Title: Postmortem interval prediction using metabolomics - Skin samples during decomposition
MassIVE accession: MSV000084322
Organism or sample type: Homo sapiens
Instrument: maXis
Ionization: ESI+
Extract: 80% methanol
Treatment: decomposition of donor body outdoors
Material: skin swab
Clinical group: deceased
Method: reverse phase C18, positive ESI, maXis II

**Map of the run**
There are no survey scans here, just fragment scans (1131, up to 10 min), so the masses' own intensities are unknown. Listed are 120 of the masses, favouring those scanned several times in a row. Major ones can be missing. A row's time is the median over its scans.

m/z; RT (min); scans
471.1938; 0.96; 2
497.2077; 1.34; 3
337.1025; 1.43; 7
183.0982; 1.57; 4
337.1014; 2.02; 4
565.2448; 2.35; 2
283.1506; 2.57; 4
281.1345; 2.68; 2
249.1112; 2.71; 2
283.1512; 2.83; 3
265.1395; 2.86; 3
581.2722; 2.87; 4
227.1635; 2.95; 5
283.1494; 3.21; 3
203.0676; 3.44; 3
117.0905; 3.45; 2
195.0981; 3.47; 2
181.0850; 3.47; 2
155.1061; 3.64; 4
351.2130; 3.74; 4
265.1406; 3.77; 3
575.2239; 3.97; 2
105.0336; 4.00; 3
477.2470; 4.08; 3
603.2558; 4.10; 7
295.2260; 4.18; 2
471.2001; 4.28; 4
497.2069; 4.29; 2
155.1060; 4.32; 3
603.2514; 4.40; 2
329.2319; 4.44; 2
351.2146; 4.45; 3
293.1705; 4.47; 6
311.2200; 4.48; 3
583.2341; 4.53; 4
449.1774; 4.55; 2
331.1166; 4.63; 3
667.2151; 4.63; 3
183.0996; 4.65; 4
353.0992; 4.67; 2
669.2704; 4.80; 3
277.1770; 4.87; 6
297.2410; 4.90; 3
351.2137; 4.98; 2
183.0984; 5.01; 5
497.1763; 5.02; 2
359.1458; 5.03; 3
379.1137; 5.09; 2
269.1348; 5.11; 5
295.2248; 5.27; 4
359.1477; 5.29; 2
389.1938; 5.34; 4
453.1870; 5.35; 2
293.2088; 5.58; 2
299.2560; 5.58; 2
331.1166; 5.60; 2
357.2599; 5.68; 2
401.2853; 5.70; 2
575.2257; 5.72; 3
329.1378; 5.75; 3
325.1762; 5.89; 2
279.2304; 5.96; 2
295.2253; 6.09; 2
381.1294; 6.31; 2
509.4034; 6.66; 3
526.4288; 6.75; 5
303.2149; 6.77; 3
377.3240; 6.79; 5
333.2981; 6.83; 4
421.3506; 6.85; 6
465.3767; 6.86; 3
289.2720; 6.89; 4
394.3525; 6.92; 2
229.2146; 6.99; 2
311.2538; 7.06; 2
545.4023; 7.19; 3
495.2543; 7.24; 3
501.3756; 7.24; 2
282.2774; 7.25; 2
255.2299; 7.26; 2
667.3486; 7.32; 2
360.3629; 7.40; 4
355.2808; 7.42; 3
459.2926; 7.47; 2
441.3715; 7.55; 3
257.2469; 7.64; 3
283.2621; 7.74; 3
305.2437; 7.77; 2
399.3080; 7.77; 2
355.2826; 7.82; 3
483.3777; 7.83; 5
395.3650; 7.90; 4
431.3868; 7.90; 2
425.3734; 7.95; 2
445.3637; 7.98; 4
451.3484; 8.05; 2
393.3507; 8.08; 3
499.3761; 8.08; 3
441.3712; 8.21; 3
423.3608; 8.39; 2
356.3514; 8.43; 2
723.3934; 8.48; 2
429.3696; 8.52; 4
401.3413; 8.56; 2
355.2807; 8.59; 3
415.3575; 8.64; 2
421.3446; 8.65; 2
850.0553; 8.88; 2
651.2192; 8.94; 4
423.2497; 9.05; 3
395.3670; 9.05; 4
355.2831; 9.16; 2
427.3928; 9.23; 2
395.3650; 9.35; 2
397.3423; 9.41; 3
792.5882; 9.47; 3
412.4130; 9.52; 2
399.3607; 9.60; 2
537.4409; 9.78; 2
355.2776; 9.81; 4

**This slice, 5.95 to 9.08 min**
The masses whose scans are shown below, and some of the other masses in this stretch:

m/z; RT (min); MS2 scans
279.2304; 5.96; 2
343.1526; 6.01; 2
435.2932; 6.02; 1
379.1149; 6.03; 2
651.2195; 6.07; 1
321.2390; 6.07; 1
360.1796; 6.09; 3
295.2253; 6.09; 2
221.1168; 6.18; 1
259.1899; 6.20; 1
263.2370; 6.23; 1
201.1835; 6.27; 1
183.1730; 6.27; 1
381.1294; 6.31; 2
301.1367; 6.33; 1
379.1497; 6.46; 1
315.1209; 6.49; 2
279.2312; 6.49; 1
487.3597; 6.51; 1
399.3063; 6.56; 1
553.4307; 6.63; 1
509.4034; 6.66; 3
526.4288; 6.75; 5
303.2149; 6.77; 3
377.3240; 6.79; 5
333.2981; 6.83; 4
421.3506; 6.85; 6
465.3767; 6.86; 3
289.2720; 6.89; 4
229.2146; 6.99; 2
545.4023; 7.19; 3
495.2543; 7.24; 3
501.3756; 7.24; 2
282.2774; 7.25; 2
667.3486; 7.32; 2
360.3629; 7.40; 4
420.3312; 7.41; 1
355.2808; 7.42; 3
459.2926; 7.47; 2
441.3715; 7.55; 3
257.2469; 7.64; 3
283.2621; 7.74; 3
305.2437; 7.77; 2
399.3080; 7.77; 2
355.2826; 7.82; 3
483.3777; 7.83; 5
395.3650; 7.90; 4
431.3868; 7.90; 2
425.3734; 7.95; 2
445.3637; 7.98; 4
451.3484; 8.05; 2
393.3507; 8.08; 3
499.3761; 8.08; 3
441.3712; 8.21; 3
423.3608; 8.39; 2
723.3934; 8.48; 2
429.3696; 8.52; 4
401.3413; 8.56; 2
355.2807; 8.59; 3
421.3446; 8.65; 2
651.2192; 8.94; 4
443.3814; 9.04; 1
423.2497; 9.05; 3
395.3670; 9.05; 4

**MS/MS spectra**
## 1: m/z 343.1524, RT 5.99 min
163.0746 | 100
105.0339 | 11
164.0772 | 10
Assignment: [M+H]+ of C20H22O5; best candidate, uncertain: Di(propylene glycol) dibenzoate, CC(COCC(C)OC(=O)c1ccccc1)OC(=O)c1ccccc1. (p = 0.61).
Candidates for C20H22O5 [M+H]+, with the chance of each:
- 0.61 Di(propylene glycol) dibenzoate, CC(COCC(C)OC(=O)c1ccccc1)OC(=O)c1ccccc1
- 0.11 2-(2-benzoyloxypropoxy)propyl benzoate, CC(COC(=O)c1ccccc1)OCC(C)OC(=O)c1ccccc1
- 0.10 3-(3-benzoyloxypropoxy)propyl benzoate, O=C(OCCCOCCCOC(=O)c1ccccc1)c1ccccc1
- 0.09 2-(1-benzoyloxypropan-2-yloxy)propyl benzoate, CC(COC(=O)c1ccccc1)OC(C)COC(=O)c1ccccc1
- 0.09 not listed
Annotated peaks:
- 105.0339 C7H5O+
- 163.0746 C10H11O2+

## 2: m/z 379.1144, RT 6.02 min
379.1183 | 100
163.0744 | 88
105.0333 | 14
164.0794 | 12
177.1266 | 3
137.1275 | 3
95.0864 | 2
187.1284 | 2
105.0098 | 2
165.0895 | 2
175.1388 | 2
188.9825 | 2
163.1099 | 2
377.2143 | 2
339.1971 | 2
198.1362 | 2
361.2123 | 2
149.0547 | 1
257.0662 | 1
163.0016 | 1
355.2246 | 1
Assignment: Likely formula C20H20O6 ([M+Na]+, ion C20H20NaO6+). (p = 0.78).
Candidates for C20H20O6 [M+Na]+, with the chance of each:
- 0.06 CC(COC(=O)C(C)OC(=O)c1ccccc1)OC(=O)c1ccccc1 (in silico)
- 0.04 CC(COC(=O)c1ccccc1)OC(=O)C(C)OC(=O)c1ccccc1 (in silico)
- 0.90 not listed
Annotated peaks:
- 105.0333 C7H5O+
- 379.1183 C20H20NaO6+ precursor

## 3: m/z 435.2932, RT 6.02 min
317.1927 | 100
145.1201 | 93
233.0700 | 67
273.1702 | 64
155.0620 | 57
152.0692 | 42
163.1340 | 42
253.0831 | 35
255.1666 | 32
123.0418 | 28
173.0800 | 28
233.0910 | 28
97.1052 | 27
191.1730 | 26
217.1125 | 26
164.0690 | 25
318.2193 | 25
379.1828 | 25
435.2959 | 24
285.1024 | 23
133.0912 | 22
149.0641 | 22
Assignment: The ion is C22H43O8+. This scan alone may not settle the call. Much of the strong signal is not assigned to this ion.

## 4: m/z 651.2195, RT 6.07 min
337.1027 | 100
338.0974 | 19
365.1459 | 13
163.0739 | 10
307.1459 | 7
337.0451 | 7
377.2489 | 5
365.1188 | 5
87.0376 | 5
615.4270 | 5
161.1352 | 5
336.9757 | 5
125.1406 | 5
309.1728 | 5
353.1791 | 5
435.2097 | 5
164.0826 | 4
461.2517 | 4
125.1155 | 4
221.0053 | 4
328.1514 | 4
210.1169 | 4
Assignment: The ion is C36H36NaO10+. This scan alone may not settle the call. (p = 0.94).
Annotated peaks:
- 221.0053 C8H6NaO6+
- 309.1728 C17H25O5+
- 461.2517 C33H33O2+

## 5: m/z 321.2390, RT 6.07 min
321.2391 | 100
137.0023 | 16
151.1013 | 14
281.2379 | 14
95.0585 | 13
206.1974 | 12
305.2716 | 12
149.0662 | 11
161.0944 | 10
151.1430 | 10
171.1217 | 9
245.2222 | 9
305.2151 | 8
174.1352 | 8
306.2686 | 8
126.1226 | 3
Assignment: Ion formula probably C20H33O3+. This scan alone may not settle the call.

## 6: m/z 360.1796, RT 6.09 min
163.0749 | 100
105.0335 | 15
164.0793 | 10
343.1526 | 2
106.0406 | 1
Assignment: [M+NH4]+ of C20H22O5; best candidate, uncertain: Di(propylene glycol) dibenzoate, CC(COCC(C)OC(=O)c1ccccc1)OC(=O)c1ccccc1. (p = 0.63).
Candidates for C20H22O5 [M+NH4]+, with the chance of each:
- 0.63 Di(propylene glycol) dibenzoate, CC(COCC(C)OC(=O)c1ccccc1)OC(=O)c1ccccc1
- 0.14 2-(2-benzoyloxypropoxy)propyl benzoate, CC(COC(=O)c1ccccc1)OCC(C)OC(=O)c1ccccc1
- 0.06 2-(1-benzoyloxypropan-2-yloxy)propyl benzoate, CC(COC(=O)c1ccccc1)OC(C)COC(=O)c1ccccc1
- 0.04 3-(3-benzoyloxypropoxy)propyl benzoate, O=C(OCCCOCCCOC(=O)c1ccccc1)c1ccccc1
- 0.13 not listed
Annotated peaks:
- 105.0335 C7H5O+
- 163.0749 C10H11O2+

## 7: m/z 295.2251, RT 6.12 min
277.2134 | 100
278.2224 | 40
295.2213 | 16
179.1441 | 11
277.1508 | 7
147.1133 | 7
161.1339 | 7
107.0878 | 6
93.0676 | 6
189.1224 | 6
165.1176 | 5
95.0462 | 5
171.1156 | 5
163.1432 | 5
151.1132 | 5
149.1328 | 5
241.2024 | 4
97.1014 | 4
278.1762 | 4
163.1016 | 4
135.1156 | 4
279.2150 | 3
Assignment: The ion is C18H31O3+. (p = 0.99).
Annotated peaks:
- 97.1014 C7H13+
- 149.1328 C11H17+
- 151.1132 C10H15O+
- 161.1339 C12H17+
- 179.1441 C12H19O+
- 277.2134 C18H29O2+ (loss of H2O)

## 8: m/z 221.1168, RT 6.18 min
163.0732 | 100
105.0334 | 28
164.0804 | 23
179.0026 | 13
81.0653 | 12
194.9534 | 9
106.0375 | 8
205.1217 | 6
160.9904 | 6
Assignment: The ion is C13H17O3+. This scan alone may not settle the call. Much of the strong signal is not assigned to this ion.

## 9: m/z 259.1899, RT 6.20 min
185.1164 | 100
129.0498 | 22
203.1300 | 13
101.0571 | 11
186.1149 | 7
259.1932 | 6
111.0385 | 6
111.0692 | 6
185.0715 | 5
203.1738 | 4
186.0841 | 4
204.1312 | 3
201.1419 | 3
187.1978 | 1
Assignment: Likely formula C14H26O4 ([M+H]+, ion C14H27O4+). This scan alone may not settle the call. (p = 0.93).
Annotated peaks:
- 185.1164 C10H17O3+ (loss of C4H10O)
- 203.1300 C10H19O4+ (loss of C4H8)
- 259.1932 C14H27O4+ precursor

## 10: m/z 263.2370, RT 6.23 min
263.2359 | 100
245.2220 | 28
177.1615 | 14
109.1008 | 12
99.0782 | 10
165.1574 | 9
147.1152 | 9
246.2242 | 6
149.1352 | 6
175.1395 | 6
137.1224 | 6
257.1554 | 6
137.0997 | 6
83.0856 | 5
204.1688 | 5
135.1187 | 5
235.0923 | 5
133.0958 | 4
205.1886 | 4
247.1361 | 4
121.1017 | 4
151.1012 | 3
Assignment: The ion is C18H31O+.

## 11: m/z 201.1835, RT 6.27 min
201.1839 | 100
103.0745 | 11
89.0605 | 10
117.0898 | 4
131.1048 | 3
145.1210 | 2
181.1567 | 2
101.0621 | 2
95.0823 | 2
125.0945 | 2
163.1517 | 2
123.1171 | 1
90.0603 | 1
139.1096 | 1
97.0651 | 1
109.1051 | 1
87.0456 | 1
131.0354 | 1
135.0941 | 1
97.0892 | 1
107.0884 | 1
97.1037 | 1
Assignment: Likely formula C12H24O2 ([M+H]+, ion C12H25O2+). This scan alone may not settle the call. (p = 0.92).
Annotated peaks:
- 87.0456 C4H7O2+
- 97.0651 C6H9O+
- 103.0745 C5H11O2+ (loss of C7H14)
- 117.0898 C6H13O2+ (loss of C6H12)
- 123.1171 C9H15+
- 145.1210 C8H17O2+ (loss of C4H8)
- 201.1839 C12H25O2+ precursor

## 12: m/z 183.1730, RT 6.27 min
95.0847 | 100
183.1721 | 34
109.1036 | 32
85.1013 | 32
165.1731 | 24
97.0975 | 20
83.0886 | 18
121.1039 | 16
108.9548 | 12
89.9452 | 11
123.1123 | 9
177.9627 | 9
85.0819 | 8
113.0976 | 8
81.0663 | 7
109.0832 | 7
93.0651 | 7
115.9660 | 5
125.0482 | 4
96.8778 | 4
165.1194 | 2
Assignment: The ion is C12H23O+. This scan alone may not settle the call.

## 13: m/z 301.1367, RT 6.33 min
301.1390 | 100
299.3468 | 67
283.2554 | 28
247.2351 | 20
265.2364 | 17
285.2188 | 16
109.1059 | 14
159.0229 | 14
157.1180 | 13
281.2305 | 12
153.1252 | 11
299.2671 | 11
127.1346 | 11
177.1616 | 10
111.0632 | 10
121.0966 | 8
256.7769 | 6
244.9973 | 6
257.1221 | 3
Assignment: The ion is C16H22NaO4+. Another ion of the same compound would help confirm this. Much of the strong signal is not assigned to this ion.

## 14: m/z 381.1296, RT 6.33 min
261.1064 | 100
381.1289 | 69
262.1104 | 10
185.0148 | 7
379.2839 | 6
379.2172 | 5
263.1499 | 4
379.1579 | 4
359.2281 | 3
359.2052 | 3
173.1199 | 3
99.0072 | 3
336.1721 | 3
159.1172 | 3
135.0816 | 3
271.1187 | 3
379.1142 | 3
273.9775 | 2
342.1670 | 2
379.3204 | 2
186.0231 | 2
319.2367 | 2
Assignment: Ion formula probably C20H22NaO6+. This scan alone may not settle the call. Much of the strong signal is not assigned to this ion.

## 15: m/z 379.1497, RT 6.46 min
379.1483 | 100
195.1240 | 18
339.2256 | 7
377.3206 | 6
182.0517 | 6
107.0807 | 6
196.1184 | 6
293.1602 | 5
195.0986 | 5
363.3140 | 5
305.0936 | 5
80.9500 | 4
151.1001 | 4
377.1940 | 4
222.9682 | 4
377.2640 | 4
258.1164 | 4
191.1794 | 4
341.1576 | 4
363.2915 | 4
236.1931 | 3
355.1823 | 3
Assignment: Ion formula probably C21H24NaO5+. Another ion of the same compound would help confirm this.

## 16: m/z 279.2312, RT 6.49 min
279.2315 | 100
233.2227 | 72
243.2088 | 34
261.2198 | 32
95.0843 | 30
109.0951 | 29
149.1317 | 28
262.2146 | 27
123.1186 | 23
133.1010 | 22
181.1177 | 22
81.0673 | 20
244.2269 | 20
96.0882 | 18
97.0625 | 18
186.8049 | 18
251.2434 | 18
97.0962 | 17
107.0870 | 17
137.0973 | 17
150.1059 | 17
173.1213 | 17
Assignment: The ion is C18H31O2+.

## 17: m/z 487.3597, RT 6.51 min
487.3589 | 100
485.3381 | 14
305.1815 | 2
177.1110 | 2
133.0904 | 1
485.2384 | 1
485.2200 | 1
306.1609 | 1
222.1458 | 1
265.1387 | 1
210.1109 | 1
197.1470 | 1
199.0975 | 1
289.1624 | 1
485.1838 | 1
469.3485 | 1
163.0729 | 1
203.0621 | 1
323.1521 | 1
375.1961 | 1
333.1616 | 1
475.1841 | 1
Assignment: The ion is C25H52NaO7+. Another ion of the same compound would help confirm this.

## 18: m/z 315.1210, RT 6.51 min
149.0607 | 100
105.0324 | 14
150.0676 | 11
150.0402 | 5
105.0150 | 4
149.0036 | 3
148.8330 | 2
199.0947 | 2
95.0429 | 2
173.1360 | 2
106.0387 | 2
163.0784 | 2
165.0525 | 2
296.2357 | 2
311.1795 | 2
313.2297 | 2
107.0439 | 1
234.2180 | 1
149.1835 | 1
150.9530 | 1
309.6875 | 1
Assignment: [M+H]+ of C18H18O5, probably Diethylene glycol dibenzoate, O=C(OCCOCCOC(=O)c1ccccc1)c1ccccc1. This scan alone may not settle the call. (p = 0.87).
Candidates for C18H18O5 [M+H]+, with the chance of each:
- 0.87 Diethylene glycol dibenzoate, O=C(OCCOCCOC(=O)c1ccccc1)c1ccccc1
- 0.13 not listed
Annotated peaks:
- 105.0324 C7H5O+ benzoyl
- 149.0607 C9H9O2+ (piece *CCOC(=O)c1ccccc1)

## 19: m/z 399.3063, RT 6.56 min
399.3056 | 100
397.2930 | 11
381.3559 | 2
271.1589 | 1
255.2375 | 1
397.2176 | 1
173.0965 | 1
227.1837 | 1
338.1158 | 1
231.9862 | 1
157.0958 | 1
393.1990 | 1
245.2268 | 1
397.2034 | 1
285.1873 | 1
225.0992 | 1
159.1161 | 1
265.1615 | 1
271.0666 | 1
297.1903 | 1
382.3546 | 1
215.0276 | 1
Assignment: Ion formula probably C21H44NaO5+. Another ion of the same compound would help confirm this.

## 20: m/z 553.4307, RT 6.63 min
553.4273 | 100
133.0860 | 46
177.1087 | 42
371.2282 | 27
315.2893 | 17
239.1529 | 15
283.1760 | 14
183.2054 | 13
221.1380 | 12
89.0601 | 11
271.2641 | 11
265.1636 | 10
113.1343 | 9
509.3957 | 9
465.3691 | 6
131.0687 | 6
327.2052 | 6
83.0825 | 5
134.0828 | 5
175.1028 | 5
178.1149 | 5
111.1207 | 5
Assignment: Ion formula probably C29H61O9+. (p = 0.60).
Candidates for C29H60O9 [M+H]+, with the chance of each:
- 0.09 CCCCCCCCCCCCCOCCOCCOCCOCCOCCOCCOCCOCCO
- 0.06 CC(C)CCCCCCCCCCOCCOCCOCCOCCOCCOCCOCCOCCO
- 0.85 not listed
Annotated peaks:
- 89.0601 C4H9O2+
- 113.1343 C8H17+
- 131.0687 C6H11O3+
- 133.0860 C6H13O3+
- 221.1380 C10H21O5+
- 265.1636 C12H25O6+
- 271.2641 C17H35O2+
- 283.1760 C12H27O7+
- 315.2893 C19H39O3+
- 327.2052 C14H31O8+
- 371.2282 C16H35O9+
- 553.4273 C29H61O9+ precursor

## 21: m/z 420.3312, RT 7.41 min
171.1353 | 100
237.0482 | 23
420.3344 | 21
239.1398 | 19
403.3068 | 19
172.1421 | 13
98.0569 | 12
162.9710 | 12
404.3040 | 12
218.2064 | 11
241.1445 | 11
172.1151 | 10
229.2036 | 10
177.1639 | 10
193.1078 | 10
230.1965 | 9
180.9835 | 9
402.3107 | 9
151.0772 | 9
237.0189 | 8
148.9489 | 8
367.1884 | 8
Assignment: Ion formula probably C22H46NO6+. Much of the strong signal is not assigned to this ion.

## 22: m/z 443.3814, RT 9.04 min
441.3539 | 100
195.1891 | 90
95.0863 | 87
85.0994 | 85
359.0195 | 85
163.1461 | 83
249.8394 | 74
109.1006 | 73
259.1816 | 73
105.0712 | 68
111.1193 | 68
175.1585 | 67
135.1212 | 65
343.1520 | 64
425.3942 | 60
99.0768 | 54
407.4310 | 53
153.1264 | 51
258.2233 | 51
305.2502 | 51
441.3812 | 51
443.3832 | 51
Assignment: Low-mass fragments fit 95.0863 C7H11+.

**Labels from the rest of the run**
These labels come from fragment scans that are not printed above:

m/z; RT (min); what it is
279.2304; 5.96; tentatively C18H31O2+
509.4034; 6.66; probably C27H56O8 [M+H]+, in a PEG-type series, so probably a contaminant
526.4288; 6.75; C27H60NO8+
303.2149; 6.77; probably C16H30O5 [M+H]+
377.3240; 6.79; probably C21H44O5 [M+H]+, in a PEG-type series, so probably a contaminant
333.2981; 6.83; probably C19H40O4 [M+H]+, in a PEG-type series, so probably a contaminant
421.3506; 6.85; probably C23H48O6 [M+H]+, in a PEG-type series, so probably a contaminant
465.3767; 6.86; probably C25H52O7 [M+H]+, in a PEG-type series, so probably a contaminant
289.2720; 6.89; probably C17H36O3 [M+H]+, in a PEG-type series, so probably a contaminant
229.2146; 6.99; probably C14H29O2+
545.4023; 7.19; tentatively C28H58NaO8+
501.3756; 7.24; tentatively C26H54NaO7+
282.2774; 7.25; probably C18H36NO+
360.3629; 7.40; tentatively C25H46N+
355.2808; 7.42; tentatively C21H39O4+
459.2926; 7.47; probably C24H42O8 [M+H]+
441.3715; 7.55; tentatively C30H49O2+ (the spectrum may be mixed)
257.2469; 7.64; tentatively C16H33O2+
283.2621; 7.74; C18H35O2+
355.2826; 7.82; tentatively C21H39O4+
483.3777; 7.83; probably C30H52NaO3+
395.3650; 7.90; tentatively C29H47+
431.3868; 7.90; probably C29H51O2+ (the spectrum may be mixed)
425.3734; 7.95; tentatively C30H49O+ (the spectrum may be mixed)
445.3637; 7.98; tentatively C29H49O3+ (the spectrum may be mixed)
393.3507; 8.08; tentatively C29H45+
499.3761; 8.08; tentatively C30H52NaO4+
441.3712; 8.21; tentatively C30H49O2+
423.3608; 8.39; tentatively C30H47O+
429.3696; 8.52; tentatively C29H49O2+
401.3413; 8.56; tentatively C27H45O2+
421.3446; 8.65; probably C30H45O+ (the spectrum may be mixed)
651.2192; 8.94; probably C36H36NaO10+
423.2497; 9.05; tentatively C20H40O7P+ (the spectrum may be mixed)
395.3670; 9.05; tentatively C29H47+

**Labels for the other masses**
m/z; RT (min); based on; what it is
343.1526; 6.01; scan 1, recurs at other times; tentatively Di(propylene glycol) dibenzoate, C20H22O5 [M+H]+, usually a lab contaminant (perhaps background, or a peak's tail)
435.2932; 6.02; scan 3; probably C22H43O8+ (the spectrum may be mixed)
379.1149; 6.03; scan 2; probably C20H20O6 [M+Na]+
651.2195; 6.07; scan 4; probably C36H36NaO10+
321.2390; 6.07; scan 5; tentatively C20H33O3+
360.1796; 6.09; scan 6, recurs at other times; tentatively Di(propylene glycol) dibenzoate, C20H22O5 [M+NH4]+, usually a lab contaminant (perhaps background, or a peak's tail)
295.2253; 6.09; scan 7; C18H31O3+
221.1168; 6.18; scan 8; probably C13H17O3+ (the spectrum may be mixed)
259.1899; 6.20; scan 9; probably C14H26O4 [M+H]+
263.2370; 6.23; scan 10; probably C18H31O+
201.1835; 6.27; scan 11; probably C12H24O2 [M+H]+
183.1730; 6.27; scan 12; probably C12H23O+
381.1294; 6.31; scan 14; tentatively C20H22NaO6+ (the spectrum may be mixed)
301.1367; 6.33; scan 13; probably C16H22NaO4+ (the spectrum may be mixed)
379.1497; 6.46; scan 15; tentatively C21H24NaO5+
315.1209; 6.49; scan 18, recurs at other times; likely Diethylene glycol dibenzoate, C18H18O5 [M+H]+, usually a lab contaminant (perhaps background, or a peak's tail)
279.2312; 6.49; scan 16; probably C18H31O2+
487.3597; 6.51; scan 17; probably C25H52NaO7+
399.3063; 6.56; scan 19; tentatively C21H44NaO5+
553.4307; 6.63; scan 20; tentatively C29H61O9+, in a PEG-type series, so probably a contaminant
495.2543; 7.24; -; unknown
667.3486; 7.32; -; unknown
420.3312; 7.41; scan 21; tentatively C22H46NO6+ (the spectrum may be mixed)
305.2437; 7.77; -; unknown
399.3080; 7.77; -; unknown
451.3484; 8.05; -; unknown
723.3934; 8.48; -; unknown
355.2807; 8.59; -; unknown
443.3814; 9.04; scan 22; unknown